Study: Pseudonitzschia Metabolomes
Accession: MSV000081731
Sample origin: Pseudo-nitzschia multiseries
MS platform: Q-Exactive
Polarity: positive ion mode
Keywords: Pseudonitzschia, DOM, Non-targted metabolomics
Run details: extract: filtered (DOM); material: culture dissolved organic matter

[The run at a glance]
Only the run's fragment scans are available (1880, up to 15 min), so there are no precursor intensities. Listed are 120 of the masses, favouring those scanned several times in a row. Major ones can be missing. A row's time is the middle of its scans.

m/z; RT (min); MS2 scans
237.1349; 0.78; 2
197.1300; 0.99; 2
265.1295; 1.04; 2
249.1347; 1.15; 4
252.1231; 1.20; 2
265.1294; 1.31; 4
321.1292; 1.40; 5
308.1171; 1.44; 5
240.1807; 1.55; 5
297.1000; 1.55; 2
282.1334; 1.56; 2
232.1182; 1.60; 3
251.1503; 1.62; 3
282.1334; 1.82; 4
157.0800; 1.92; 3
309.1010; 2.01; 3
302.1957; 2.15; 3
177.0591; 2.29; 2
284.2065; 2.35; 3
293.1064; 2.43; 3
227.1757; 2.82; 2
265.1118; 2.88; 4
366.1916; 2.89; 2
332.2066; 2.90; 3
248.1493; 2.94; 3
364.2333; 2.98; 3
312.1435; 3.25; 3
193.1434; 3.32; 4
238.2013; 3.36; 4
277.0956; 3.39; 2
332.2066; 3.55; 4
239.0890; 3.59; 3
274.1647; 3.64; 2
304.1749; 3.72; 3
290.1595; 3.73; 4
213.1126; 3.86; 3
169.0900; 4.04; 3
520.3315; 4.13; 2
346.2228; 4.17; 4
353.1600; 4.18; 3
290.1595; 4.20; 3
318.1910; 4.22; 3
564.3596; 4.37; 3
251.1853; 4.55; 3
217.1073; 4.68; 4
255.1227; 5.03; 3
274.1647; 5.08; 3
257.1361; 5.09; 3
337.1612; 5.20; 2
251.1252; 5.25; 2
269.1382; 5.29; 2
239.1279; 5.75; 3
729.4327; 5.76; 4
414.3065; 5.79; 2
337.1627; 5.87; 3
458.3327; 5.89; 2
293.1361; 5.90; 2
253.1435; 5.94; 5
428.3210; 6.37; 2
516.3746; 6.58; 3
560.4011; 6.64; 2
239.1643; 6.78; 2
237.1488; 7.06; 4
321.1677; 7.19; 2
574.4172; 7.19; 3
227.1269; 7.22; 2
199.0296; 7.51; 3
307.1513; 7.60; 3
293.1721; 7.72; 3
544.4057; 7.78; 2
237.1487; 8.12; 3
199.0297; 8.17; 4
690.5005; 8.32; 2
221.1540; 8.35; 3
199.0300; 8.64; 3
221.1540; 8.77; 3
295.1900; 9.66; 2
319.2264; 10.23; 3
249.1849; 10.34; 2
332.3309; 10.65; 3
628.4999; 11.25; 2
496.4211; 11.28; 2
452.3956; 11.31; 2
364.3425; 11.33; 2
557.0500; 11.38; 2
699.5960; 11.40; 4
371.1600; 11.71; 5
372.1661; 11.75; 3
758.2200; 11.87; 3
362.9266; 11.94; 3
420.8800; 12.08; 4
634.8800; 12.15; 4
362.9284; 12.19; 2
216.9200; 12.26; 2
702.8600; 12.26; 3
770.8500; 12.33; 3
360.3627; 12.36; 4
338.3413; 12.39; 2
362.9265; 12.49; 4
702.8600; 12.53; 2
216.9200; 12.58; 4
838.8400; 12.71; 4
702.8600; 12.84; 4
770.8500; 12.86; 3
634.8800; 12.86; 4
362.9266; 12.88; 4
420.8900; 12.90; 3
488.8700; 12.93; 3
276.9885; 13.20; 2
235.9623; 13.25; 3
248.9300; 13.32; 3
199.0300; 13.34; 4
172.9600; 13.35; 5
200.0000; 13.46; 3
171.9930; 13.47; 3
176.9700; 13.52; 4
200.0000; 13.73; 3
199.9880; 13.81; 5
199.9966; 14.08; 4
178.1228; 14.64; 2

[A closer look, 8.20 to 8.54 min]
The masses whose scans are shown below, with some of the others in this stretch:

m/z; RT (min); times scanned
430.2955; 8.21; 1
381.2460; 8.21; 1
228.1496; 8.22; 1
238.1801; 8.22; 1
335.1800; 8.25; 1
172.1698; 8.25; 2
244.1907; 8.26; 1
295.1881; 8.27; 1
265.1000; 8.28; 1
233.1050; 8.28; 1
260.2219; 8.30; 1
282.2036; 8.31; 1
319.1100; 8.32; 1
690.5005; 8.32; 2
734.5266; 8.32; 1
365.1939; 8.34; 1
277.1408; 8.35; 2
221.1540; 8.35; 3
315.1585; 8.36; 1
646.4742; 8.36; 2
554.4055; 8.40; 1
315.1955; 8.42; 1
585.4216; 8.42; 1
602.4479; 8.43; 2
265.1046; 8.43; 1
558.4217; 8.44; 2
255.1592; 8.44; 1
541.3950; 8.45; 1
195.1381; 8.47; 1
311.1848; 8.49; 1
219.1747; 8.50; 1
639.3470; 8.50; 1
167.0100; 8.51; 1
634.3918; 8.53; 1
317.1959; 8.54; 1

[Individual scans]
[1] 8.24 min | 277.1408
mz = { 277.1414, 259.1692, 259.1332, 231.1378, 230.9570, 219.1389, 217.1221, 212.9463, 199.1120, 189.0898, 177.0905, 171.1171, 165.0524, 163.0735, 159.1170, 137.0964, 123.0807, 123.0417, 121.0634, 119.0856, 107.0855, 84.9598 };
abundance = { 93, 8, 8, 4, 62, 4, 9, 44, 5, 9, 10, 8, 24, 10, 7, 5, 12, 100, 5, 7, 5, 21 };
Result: Composition C14H22NaO4+; not identified further. Another ion of the same compound would help confirm this.
Fragment ions:
- 107.0855 C8H11+
- 119.0856 C9H11+
- 121.0634 C6H10NaO+
- 123.0417 C5H8NaO2+
- 123.0807 C8H11O+
- 137.0964 C9H13O+
- 159.1170 C12H15+
- 163.0735 C8H12NaO2+
- 165.0524 C7H10NaO3+
- 171.1171 C13H15+
- 177.0905 C11H13O2+
- 189.0898 C10H14NaO2+ loss of C4H8O2
- 199.1120 C14H15O+
- 217.1221 C14H17O2+
- 219.1389 C14H19O2+
- 277.1414 precursor

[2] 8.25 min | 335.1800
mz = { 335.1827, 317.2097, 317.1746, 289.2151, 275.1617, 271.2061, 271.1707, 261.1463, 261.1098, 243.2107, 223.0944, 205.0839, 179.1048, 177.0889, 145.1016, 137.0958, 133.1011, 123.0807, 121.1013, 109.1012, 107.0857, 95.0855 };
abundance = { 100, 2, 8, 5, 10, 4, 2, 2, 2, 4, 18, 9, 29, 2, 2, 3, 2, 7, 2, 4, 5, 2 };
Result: By mass alone: 145.1016 C11H13+, 133.1011 C10H13+, 123.0807 C8H11O+, 121.1013 C9H13+, 109.1012 C8H13+, 107.0857 C8H11+, 95.0855 C7H11+. Formula: undetermined. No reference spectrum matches.

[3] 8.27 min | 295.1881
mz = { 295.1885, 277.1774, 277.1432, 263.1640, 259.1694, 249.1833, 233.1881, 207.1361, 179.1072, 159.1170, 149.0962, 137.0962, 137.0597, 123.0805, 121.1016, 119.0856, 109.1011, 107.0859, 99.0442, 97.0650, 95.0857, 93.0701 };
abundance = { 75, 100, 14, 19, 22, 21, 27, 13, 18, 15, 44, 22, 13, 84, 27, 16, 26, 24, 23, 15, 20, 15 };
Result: Precursor loses H2O to 277.1774, CH2O2 to 249.1833. By mass alone: 109.1011 C8H13+, 99.0442 C5H7O2+, 97.0650 C6H9O+, 95.0857 C7H11+, 93.0701 C7H9+. Tentative formulas, best first: C15H28NaO4+, score 0.28. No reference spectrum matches.

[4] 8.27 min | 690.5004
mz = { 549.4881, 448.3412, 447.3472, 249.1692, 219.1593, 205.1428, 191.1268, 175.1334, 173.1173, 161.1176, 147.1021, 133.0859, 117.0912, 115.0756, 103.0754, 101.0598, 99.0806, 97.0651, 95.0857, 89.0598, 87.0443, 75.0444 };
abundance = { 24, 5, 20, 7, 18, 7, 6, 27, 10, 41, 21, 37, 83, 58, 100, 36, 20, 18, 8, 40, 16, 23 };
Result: Ion C33H72NO13+, likely [M+NH4]+ of C33H68O13; structure open.
Fragment ions:
- 75.0444 C3H7O2+
- 87.0443 C4H7O2+
- 89.0598 C4H9O2+
- 95.0857 C7H11+
- 97.0651 C6H9O+
- 99.0806 C6H11O+
- 101.0598 C5H9O2+
- 103.0754 C5H11O2+
- 115.0756 C6H11O2+
- 117.0912 C6H13O2+
- 133.0859 C6H13O3+
- 147.1021 C7H15O3+
- 161.1176 C8H17O3+
- 173.1173 C9H17O3+
- 175.1334 C9H19O3+
- 205.1428 C10H21O4+
- 219.1593 C11H23O4+
- 249.1692 C12H25O5+

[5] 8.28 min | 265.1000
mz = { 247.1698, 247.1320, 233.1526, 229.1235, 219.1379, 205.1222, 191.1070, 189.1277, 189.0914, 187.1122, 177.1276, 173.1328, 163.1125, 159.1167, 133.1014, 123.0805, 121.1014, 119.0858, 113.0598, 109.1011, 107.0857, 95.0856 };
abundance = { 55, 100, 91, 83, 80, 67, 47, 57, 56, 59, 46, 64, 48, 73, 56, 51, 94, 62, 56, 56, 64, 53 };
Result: Precursor loses HCl to 229.1235. By mass alone: 173.1328 C13H17+, 163.1125 C11H15O+, 159.1167 C12H15+, 133.1014 C10H13+, 123.0805 C8H11O+, 121.1014 C9H13+, 119.0858 C9H11+, 113.0598 C6H9O2+, 109.1011 C8H13+, 107.0857 C8H11+, 95.0856 C7H11+. Formula: undetermined. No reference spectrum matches.

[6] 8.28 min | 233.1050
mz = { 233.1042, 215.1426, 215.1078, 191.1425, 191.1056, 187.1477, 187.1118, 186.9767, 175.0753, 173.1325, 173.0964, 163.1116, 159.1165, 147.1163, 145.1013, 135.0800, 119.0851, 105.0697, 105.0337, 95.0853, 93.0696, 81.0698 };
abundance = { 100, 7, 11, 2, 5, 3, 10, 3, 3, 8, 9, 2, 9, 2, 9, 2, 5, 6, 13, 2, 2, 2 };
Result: Best ion formula, uncertain: C14H14N2Na+. Another ion of the same compound would help confirm this.

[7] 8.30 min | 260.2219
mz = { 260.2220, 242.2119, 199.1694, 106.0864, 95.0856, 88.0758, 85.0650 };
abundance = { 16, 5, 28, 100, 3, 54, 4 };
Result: [M+H]+ of C14H29NO3, probably N,N-bis(2-hydroxyethyl)decanamide, CCCCCCCCCC(=O)N(CCO)CCO. Likely class: Fatty Acyls.
Fragment ions:
- 85.0650 C5H9O+
- 88.0758 C4H10NO+
- 106.0864 C4H12NO2+
- 199.1694 C12H23O2+ loss of C2H7NO
- 242.2119 C14H28NO2+ loss of H2O
- 260.2220 precursor
Ranked candidates for C14H29NO3 [M+H]+:
- N,N-bis(2-hydroxyethyl)decanamide, CCCCCCCCCC(=O)N(CCO)CCO 0.77
- something else 0.23

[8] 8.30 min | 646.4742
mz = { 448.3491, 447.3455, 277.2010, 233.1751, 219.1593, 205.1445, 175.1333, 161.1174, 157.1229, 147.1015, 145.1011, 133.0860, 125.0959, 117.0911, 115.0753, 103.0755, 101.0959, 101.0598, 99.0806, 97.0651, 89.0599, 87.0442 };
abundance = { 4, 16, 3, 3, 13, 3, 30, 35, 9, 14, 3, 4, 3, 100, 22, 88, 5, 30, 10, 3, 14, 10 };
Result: Ion C31H68NO12+, likely [M+NH4]+ of C31H64O12; structure open.
Fragment ions:
- 87.0442 C4H7O2+
- 89.0599 C4H9O2+
- 99.0806 C6H11O+
- 101.0598 C5H9O2+
- 101.0959 C6H13O+
- 103.0755 C5H11O2+
- 115.0753 C6H11O2+
- 117.0911 C6H13O2+
- 133.0860 C6H13O3+
- 147.1015 C7H15O3+
- 157.1229 C9H17O2+
- 161.1174 C8H17O3+
- 175.1333 C9H19O3+
- 219.1593 C11H23O4+

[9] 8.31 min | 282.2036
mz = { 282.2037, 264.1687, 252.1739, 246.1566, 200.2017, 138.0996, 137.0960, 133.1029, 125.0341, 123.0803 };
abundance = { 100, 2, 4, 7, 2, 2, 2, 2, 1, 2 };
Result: Appears at about the same time as scan 7, and together they fit one molecule, C14H29NO3, as [M+H]+ there and [M+Na]+ here. The ion is then C14H29NNaO3+.

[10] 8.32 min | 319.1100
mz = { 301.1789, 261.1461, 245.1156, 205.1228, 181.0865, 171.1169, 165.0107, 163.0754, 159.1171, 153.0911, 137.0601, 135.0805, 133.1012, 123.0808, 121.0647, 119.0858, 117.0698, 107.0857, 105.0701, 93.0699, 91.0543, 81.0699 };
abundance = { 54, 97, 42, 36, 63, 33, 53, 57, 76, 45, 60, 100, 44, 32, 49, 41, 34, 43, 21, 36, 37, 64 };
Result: By mass alone: 171.1169 C13H15+, 159.1171 C12H15+, 135.0805 C9H11O+, 133.1012 C10H13+, 123.0808 C8H11O+, 121.0647 C8H9O+, 119.0858 C9H11+, 117.0698 C9H9+, 107.0857 C8H11+, 105.0701 C8H9+, 93.0699 C7H9+, 91.0543 C7H7+, 81.0699 C6H9+. Often a marker: 91.0543 (benzyl or tropylium); isomers are possible. Formula: undetermined. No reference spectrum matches.

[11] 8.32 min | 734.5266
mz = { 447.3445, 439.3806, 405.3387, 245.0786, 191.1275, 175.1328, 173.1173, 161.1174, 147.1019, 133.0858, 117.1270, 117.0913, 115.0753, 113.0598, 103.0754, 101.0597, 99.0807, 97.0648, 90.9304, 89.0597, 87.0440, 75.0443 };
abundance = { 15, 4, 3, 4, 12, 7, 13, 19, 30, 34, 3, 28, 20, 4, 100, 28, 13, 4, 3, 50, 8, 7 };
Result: Best ion formula, uncertain: C35H76NO14+.
Fragment ions:
- 75.0443 C3H7O2+
- 87.0440 C4H7O2+
- 89.0597 C4H9O2+
- 99.0807 C6H11O+
- 101.0597 C5H9O2+
- 103.0754 C5H11O2+
- 113.0598 C6H9O2+
- 115.0753 C6H11O2+
- 117.0913 C6H13O2+
- 133.0858 C6H13O3+
- 147.1019 C7H15O3+
- 161.1174 C8H17O3+
- 173.1173 C9H17O3+
- 175.1328 C9H19O3+
- 191.1275 C9H19O4+

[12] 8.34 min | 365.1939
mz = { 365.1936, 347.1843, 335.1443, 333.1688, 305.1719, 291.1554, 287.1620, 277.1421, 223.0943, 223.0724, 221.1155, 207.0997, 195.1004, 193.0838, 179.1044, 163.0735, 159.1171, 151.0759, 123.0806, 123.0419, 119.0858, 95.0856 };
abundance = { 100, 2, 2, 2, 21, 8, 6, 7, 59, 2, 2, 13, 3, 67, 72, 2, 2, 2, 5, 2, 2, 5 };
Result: Ion C18H30NaO6+, likely [M+Na]+ of C18H30O6; structure open.
Fragment ions:
- 95.0856 C7H11+
- 123.0806 C8H11O+
- 179.1044 C9H16NaO2+
- 193.0838 C9H14NaO3+
- 207.0997 C10H16NaO3+
- 223.0943 C10H16NaO4+
- 277.1421 C14H22NaO4+ loss of C4H8O2
- 287.1620 C16H24NaO3+ loss of C2H6O3
- 305.1719 C16H26NaO4+ loss of C2H4O2
- 365.1936 precursor

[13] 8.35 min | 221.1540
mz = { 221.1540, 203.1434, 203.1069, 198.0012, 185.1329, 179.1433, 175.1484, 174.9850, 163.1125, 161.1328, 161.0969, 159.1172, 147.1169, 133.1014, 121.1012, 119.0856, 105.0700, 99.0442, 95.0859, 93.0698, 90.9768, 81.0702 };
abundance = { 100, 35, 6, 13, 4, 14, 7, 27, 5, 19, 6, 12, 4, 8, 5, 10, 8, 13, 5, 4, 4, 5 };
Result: Composition C14H21O2+; not identified further.
Fragment ions:
- 81.0702 C6H9+
- 93.0698 C7H9+
- 95.0859 C7H11+
- 99.0442 C5H7O2+
- 105.0700 C8H9+
- 119.0856 C9H11+
- 121.1012 C9H13+
- 133.1014 C10H13+ loss of C4H8O2
- 147.1169 C11H15+ loss of C3H6O2
- 159.1172 C12H15+ loss of C2H6O2
- 161.0969 C11H13O+ loss of C3H8O
- 161.1328 C12H17+ loss of C2H4O2
- 163.1125 C11H15O+ loss of C3H6O
- 175.1484 C13H19+ loss of CH2O2
- 179.1433 C12H19O+ loss of C2H2O
- 185.1329 C14H17+ loss of 2 H2O
- 203.1434 C14H19O+ loss of H2O
- 221.1540 precursor

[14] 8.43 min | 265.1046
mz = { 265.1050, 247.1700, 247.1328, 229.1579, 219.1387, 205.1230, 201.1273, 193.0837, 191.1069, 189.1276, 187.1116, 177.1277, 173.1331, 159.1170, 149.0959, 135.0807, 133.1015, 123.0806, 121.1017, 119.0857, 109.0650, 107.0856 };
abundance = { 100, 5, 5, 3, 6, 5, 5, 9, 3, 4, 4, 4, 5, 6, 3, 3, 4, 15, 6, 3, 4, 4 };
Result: Ion C12H18NaO5+, likely [M+Na]+ of C12H18O5; structure open.
Fragment ions:
- 107.0856 C8H11+
- 109.0650 C7H9O+
- 119.0857 C9H11+
- 121.1017 C9H13+
- 123.0806 C8H11O+
- 133.1015 C10H13+
- 135.0807 C9H11O+
- 149.0959 C10H13O+
- 191.1069 C12H15O2+
- 193.0837 C9H14NaO3+ loss of C3H4O2
- 265.1050 precursor

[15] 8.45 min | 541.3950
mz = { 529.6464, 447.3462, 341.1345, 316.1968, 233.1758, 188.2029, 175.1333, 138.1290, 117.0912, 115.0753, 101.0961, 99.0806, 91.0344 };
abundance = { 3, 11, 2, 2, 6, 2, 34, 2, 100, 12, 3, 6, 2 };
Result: Tentatively PPG (9), CC(O)COC(C)COC(C)COC(C)COC(C)COC(C)COC(C)COC(C)COC(C)CO (C27H56O10, [M+H]+). Likely class: Organooxygen compounds.
Fragment ions:
- 99.0806 C6H11O+
- 115.0753 C6H11O2+
- 117.0912 C6H13O2+
- 175.1333 C9H19O3+
- 233.1758 C12H25O4+
Ranked candidates for C27H56O10 [M+H]+:
- PPG (9), CC(O)COC(C)COC(C)COC(C)COC(C)COC(C)COC(C)COC(C)COC(C)CO 0.67
- something else 0.33

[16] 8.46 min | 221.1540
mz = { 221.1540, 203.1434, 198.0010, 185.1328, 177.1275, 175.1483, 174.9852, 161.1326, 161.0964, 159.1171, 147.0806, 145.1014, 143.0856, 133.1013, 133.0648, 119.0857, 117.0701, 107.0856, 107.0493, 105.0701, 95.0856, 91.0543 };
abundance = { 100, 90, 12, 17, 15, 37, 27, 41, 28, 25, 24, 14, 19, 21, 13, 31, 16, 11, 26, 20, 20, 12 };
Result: Composition C14H21O2+; not identified further.
Fragment ions:
- 91.0543 C7H7+
- 95.0856 C7H11+
- 105.0701 C8H9+
- 107.0493 C7H7O+
- 107.0856 C8H11+
- 117.0701 C9H9+
- 119.0857 C9H11+
- 133.0648 C9H9O+ loss of C5H12O
- 133.1013 C10H13+ loss of C4H8O2
- 143.0856 C11H11+
- 145.1014 C11H13+ loss of C3H8O2
- 147.0806 C10H11O+ loss of C4H10O
- 159.1171 C12H15+ loss of C2H6O2
- 161.0964 C11H13O+ loss of C3H8O
- 161.1326 C12H17+ loss of C2H4O2
- 175.1483 C13H19+ loss of CH2O2
- 177.1275 C12H17O+ loss of C2H4O
- 185.1328 C14H17+ loss of 2 H2O
- 203.1434 C14H19O+ loss of H2O
- 221.1540 precursor

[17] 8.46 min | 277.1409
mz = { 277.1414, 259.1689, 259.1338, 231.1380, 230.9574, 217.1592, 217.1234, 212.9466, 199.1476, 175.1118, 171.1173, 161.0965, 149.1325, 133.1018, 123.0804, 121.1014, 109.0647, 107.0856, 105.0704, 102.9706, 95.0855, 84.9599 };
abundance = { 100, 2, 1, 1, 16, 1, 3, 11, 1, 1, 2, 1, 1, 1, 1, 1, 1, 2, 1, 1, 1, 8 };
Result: Composition C14H22NaO4+; not identified further. Another ion of the same compound would help confirm this.

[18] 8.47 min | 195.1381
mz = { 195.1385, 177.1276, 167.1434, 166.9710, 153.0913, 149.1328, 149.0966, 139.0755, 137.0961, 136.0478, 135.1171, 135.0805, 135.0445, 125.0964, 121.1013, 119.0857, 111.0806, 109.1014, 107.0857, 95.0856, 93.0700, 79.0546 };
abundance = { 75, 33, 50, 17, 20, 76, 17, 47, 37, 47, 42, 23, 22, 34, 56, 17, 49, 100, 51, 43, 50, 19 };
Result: Composition C12H19O2+; not identified further.
Fragment ions:
- 79.0546 C6H7+
- 93.0700 C7H9+
- 95.0856 C7H11+
- 107.0857 C8H11+ loss of C4H8O2
- 109.1014 C8H13+ loss of C4H6O2
- 111.0806 C7H11O+ loss of C5H8O
- 119.0857 C9H11+ loss of C3H8O2
- 121.1013 C9H13+ loss of C3H6O2
- 125.0964 C8H13O+ loss of C4H6O
- 135.0805 C9H11O+ loss of C3H8O
- 135.1171 C10H15+ loss of C2H4O2
- 137.0961 C9H13O+ loss of C3H6O
- 139.0755 C8H11O2+ loss of C4H8
- 149.0966 C10H13O+ loss of C2H6O
- 149.1328 C11H17+ loss of CH2O2
- 153.0913 C9H13O2+ loss of C3H6
- 167.1434 C11H19O+ loss of CO
- 177.1276 C12H17O+ loss of H2O
- 195.1385 precursor

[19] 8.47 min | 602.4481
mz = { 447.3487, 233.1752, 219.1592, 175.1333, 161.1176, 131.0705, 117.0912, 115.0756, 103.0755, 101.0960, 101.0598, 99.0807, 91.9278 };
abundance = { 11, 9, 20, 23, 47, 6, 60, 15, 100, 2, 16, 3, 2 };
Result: Ion C29H64NO11+, likely [M+NH4]+ of C29H60O11; structure open.
Fragment ions:
- 101.0598 C5H9O2+
- 103.0755 C5H11O2+
- 115.0756 C6H11O2+
- 117.0912 C6H13O2+
- 131.0705 C6H11O3+
- 161.1176 C8H17O3+
- 175.1333 C9H19O3+
- 219.1592 C11H23O4+
- 233.1752 C12H25O4+

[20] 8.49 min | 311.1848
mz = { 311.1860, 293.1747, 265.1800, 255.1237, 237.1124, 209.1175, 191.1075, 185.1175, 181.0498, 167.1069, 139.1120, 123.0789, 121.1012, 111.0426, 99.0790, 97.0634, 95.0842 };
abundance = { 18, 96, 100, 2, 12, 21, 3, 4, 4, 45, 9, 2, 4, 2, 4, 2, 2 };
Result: Best ion formula, uncertain: C17H27O5+. A better scan would help confirm this.
Fragment ions:
- 121.1012 C9H13+
- 139.1120 C9H15O+
- 167.1069 C10H15O2+
- 209.1175 C12H17O3+
- 237.1124 C13H17O4+ loss of C4H10O
- 265.1800 C16H25O3+ loss of CH2O2
- 293.1747 C17H25O4+ loss of H2O
- 311.1860 precursor

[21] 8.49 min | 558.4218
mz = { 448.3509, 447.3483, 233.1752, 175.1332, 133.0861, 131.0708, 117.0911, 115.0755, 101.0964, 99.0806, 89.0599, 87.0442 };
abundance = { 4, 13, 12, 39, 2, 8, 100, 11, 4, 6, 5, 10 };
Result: Appears at about the same time as scan 15, and together they fit one molecule, C27H56O10, as [M+H]+ there and [M+NH4]+ here. Tentatively PPG (9), CC(O)COC(C)COC(C)COC(C)COC(C)COC(C)COC(C)COC(C)COC(C)CO (C27H56O10, [M+NH4]+). Likely class: Organooxygen compounds.
Fragment ions:
- 87.0442 C4H7O2+
- 89.0599 C4H9O2+
- 99.0806 C6H11O+
- 101.0964 C6H13O+
- 115.0755 C6H11O2+
- 117.0911 C6H13O2+
- 131.0708 C6H11O3+
- 175.1332 C9H19O3+
- 233.1752 C12H25O4+
Ranked candidates for C27H56O10 [M+NH4]+:
- PPG (9), CC(O)COC(C)COC(C)COC(C)COC(C)COC(C)COC(C)COC(C)COC(C)CO 0.66
- something else 0.34

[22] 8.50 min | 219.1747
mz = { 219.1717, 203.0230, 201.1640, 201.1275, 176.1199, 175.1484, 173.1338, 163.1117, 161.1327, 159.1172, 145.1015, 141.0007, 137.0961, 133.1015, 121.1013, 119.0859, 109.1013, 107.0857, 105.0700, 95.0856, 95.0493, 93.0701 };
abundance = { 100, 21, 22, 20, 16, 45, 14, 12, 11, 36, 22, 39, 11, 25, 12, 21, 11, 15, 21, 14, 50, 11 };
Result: Precursor loses H2O to 201.1640, C2H6O to 173.1338, C4H8 to 163.1117. By mass alone: 161.1327 C12H17+, 159.1172 C12H15+, 145.1015 C11H13+, 137.0961 C9H13O+, 133.1015 C10H13+, 121.1013 C9H13+, 119.0859 C9H11+, 109.1013 C8H13+, 107.0857 C8H11+, 105.0700 C8H9+, 95.0856 C7H11+, 95.0493 C6H7O+, 93.0701 C7H9+. Formula: undetermined. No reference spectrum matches.

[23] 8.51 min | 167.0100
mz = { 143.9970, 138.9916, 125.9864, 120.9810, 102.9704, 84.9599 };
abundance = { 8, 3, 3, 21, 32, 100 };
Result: Probably not a sample metabolite as such: calcium adduct ion, CaC3H8N2O2Na+.

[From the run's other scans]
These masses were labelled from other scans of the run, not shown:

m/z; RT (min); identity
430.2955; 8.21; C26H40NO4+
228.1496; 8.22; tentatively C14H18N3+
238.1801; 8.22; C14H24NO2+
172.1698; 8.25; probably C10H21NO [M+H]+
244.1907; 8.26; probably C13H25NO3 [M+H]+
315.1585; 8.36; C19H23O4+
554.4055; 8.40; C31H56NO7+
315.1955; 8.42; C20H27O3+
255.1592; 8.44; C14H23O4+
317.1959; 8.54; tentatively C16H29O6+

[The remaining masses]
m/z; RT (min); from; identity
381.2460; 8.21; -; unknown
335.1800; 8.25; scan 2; unknown
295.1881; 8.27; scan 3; unknown
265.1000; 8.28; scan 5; unknown
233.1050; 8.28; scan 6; tentatively C14H14N2Na+
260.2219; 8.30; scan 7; likely N,N-bis(2-hydroxyethyl)decanamide, C14H29NO3 [M+H]+, usually a lab contaminant
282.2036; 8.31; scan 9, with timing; probably [M+Na]+ of the molecule that gives 260.2219 (likely N,N-bis(2-hydroxyethyl)decanamide), usually a lab contaminant
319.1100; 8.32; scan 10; unknown
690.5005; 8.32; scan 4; probably C33H68O13 [M+NH4]+
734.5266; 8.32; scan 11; tentatively C35H76NO14+
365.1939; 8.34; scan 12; probably C18H30O6 [M+Na]+
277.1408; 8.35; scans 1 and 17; probably C14H22NaO4+
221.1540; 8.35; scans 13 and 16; C14H21O2+
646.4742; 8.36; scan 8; probably C31H64O12 [M+NH4]+
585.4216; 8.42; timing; probably [M+H]+ of the molecule that gives 602.4479 (C29H60O11)
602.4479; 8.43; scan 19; probably C29H60O11 [M+NH4]+
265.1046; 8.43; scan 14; probably C12H18O5 [M+Na]+
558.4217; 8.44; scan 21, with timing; probably [M+NH4]+ of the molecule that gives 541.3950 (tentatively PPG (9)), usually a lab contaminant
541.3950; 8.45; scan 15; tentatively PPG (9), C27H56O10 [M+H]+, usually a lab contaminant
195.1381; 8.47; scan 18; C12H19O2+
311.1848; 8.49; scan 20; tentatively C17H27O5+
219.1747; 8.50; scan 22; unknown
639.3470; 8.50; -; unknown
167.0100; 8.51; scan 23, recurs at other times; probably a calcium adduct ion (perhaps background, or a peak's tail)
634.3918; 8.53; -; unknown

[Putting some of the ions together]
- At 8.30 min, 2 masses probably come from one molecule, likely N,N-bis(2-hydroxyethyl)decanamide (C14H29NO3), usually a lab contaminant: 260.2219 [M+H]+ and 282.2036 [M+Na]+.
- At 8.43 min, 2 masses probably come from one molecule, C29H60O11: 602.4479 [M+NH4]+ and 585.4216 [M+H]+.
- At 8.45 min, 2 masses probably come from one molecule, tentatively PPG (9) (C27H56O10), usually a lab contaminant: 541.3950 [M+H]+ and 558.4217 [M+NH4]+.